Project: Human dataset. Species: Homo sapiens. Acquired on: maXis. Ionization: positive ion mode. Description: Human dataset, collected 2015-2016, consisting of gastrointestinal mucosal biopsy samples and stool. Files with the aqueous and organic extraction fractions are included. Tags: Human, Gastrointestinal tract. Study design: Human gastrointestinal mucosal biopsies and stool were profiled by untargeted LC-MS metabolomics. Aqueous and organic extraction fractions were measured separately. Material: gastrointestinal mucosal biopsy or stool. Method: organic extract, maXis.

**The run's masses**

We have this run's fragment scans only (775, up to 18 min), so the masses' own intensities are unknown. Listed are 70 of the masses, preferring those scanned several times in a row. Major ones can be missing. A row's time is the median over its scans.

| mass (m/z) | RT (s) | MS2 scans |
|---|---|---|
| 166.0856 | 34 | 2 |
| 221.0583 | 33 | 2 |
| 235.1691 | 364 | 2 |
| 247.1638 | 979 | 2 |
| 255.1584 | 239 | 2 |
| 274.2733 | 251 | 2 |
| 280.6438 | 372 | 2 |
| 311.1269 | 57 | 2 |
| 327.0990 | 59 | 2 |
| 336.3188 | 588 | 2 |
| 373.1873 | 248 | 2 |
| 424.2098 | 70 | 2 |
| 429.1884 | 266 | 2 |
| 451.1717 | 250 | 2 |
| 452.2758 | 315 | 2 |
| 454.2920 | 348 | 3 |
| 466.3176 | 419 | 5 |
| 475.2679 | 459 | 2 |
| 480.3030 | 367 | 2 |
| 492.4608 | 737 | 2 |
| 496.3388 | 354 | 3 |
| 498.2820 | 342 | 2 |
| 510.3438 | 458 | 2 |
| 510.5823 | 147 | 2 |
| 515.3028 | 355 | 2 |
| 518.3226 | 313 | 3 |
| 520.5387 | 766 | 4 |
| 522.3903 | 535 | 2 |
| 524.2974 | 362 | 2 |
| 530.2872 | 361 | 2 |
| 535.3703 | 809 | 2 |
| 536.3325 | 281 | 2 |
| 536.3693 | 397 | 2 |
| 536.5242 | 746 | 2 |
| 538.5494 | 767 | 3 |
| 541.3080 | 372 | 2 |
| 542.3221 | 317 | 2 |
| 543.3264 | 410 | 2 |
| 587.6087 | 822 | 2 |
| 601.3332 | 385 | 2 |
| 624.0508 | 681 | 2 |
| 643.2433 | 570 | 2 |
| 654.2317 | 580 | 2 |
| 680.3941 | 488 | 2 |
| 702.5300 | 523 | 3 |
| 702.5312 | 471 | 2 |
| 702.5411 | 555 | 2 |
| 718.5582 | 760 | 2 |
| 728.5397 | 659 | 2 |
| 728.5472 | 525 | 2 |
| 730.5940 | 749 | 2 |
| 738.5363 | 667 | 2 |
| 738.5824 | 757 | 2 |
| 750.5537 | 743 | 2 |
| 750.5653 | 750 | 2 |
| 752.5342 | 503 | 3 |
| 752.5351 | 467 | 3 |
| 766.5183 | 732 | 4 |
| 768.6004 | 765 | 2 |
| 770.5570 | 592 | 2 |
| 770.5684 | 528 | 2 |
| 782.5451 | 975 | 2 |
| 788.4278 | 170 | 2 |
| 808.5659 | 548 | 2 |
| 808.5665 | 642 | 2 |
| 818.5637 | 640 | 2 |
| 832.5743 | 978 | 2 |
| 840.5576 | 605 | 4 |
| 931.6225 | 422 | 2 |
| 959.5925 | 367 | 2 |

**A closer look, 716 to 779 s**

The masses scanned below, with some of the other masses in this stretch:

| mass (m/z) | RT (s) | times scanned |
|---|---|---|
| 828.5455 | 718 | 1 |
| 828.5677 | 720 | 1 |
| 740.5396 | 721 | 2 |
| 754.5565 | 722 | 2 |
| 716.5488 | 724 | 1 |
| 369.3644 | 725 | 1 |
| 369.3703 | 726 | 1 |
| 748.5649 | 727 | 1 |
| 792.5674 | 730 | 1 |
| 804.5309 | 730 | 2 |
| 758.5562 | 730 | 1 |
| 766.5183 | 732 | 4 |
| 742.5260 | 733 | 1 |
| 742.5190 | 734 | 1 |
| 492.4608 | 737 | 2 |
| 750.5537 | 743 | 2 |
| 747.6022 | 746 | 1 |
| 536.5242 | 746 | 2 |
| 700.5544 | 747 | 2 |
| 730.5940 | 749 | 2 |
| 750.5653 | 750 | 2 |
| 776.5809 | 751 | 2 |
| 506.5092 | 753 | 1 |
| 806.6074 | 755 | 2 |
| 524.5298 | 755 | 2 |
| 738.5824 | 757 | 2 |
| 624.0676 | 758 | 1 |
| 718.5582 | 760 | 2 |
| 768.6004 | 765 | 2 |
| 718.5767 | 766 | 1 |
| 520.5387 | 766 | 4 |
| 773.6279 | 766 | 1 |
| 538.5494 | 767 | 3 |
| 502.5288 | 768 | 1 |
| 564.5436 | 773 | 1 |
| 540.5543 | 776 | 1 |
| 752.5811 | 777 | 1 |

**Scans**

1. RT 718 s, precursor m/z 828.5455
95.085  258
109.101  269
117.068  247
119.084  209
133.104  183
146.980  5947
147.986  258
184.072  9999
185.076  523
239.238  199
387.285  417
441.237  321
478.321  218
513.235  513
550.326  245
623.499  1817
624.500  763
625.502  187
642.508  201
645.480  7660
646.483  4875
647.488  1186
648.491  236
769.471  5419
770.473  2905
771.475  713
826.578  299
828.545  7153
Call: The ion is C46H80NNaO8P+. Confidence 0.98.
Peak formulas, by exact mass: m/z 146.980 C2H5NaO4P+; m/z 387.285 C23H40NaO3+; m/z 513.235 C27H39NaO6P+; m/z 769.471 C43H71NaO8P+ (loss of C3H9N); m/z 770.473 C42H70NNaO8P+ (loss of C4H10); m/z 828.545 precursor

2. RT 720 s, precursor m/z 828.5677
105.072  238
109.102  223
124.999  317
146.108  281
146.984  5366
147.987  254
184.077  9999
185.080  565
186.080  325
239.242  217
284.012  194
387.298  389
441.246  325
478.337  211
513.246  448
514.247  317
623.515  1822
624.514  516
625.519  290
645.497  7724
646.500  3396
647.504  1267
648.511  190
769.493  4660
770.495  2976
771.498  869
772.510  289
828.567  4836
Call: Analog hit: PC 34:1 | [M+Na]+ | delta +46.0055 | +CH2O2. Formula C43H84NO10P, [M+Na]+. Treat the relationship as a lead only.
Peak formulas, by exact mass: m/z 146.984 C4H4O4P+; m/z 769.493 C40H75NaO10P+ (loss of C3H9N); m/z 770.495 C39H74NNaO10P+ (loss of C4H10); m/z 772.510 C39H76NNaO10P+ (loss of C4H8); m/z 828.567 precursor

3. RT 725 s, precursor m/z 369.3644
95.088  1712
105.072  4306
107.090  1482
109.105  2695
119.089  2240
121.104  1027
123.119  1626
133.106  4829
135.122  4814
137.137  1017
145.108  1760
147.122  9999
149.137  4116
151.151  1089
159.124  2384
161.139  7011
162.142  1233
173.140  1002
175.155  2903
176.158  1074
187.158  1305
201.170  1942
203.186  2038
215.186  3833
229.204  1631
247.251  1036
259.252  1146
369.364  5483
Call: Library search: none. Formula: undetermined. Low-mass fragments fit 161.139 C6H17N4O+.

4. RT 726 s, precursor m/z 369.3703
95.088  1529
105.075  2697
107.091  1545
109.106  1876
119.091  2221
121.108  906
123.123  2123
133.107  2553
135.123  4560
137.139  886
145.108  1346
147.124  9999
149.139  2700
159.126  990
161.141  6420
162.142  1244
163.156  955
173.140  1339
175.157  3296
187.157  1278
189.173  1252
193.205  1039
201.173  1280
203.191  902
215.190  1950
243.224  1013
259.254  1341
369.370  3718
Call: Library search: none. Formula: undetermined. Low-mass fragments fit 163.156 C6H19N4O+, 149.139 C5H17N4O+, 147.124 C5H15N4O+.

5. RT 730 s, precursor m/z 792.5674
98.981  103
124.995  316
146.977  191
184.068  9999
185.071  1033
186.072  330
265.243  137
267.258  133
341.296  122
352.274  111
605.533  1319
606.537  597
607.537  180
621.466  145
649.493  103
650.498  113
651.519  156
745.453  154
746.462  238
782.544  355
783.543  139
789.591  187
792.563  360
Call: Ion formula probably C42H83NO10P+. This scan alone may not settle the call. Some main peaks are unassigned, so the spectrum may be mixed.

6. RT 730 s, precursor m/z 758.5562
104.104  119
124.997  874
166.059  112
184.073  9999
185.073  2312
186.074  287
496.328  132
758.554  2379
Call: A weak lead: PC 34:3, C42H78NO8P, [M+H]+. What was isolated is the M+2 isotope of that ion. Confidence 0.51.

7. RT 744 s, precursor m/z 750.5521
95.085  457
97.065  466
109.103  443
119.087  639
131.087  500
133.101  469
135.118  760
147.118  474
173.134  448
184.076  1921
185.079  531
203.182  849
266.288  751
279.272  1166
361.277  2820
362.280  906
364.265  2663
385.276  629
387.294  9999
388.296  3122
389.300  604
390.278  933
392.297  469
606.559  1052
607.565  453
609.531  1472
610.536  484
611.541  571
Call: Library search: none. Formula: undetermined. Losses from the precursor: C2H8NO4P to 609.531. Low-mass fragments fit 135.118 C10H15+.

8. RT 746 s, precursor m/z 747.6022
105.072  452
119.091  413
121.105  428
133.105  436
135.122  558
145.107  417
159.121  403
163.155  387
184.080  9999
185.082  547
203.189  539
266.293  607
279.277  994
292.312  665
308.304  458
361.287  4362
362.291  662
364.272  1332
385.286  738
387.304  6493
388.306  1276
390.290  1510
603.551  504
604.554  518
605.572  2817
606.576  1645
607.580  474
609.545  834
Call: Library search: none. Formula candidates: C41H84N2O7P+, score 0.09.

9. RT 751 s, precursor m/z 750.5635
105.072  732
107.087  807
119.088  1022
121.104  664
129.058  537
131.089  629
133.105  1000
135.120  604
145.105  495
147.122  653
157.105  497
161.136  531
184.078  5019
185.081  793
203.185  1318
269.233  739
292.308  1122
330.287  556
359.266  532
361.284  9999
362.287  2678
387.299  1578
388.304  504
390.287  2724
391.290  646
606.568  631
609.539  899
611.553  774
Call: Ion formula probably C40H81NO9P+. This scan alone may not settle the call. Confidence 0.79.
Peak formulas, by exact mass: m/z 361.284 C20H42O3P+; m/z 387.299 C22H44O3P+; m/z 390.287 C20H40NO6+; m/z 609.539 C38H74O3P+; m/z 611.553 C38H76O3P+

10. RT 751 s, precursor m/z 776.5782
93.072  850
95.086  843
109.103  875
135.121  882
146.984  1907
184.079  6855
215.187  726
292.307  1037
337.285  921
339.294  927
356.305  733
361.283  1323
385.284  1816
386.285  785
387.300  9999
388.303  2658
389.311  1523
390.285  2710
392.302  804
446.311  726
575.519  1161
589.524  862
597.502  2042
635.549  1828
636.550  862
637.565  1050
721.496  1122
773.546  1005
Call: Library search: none. Formula: undetermined. Low-mass fragments fit 95.086 C7H11+.

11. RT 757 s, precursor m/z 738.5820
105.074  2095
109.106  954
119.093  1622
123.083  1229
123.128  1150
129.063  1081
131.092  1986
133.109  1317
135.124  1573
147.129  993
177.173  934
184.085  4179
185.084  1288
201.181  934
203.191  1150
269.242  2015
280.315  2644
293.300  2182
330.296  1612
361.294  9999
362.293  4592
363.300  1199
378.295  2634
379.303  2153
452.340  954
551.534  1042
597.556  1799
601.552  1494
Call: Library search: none. Formula: undetermined.

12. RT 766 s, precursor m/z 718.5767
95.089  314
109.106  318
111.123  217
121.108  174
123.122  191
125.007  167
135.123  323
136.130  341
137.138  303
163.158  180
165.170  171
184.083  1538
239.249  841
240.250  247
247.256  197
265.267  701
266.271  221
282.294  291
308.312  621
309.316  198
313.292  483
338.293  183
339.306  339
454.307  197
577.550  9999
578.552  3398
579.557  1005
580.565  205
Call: Ion formula probably C40H81NO7P+. This scan alone may not settle the call. Confidence 0.65.
Peak formulas, by exact mass: m/z 577.550 C38H73O3+

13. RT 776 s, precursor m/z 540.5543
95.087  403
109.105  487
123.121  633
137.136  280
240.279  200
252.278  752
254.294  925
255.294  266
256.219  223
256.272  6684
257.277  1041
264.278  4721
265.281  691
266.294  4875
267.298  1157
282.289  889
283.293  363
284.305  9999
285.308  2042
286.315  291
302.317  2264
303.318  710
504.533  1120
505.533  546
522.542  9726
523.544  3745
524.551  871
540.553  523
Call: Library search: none. Formula: undetermined. Losses from the precursor: H2O to 522.542, 2 H2O to 504.533.

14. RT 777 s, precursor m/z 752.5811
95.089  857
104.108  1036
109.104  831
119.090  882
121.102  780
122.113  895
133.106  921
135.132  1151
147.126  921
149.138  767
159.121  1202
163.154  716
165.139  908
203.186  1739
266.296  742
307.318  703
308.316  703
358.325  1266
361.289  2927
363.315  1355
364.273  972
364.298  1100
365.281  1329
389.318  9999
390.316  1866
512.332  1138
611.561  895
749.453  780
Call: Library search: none. Formula: undetermined. Low-mass fragments fit 165.139 C10H17N2+, 163.154 C6H19N4O+, 121.102 C9H13+.

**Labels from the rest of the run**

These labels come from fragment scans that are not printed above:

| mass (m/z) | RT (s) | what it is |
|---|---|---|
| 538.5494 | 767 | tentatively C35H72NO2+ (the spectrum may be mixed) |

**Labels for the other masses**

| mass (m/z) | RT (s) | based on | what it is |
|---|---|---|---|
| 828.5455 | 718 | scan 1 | C46H80NNaO8P+ |
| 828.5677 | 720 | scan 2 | probably C43H84NO10P [M+Na]+ |
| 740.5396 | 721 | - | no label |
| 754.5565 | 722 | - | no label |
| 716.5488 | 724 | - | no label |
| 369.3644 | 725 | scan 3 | no label |
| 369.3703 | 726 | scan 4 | no label |
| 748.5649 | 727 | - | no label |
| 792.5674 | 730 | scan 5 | tentatively C42H83NO10P+ (the spectrum may be mixed) |
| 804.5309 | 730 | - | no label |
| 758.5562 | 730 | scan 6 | perhaps an isotope peak of C42H79NO8P+ |
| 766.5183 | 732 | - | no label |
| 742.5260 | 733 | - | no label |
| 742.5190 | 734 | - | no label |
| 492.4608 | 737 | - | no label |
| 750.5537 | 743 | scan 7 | no label |
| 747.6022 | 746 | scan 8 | no label |
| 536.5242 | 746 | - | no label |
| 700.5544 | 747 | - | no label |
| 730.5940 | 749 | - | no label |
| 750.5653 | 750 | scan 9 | tentatively C40H81NO9P+ |
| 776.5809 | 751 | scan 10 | no label |
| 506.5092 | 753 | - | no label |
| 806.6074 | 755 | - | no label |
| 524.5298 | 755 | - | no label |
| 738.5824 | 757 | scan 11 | no label |
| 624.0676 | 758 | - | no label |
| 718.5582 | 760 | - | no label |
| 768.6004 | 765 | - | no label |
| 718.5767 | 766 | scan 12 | tentatively C40H81NO7P+ |
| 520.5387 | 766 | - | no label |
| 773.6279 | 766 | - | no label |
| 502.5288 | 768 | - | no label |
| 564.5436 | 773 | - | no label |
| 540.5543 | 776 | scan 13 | no label |
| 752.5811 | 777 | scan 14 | no label |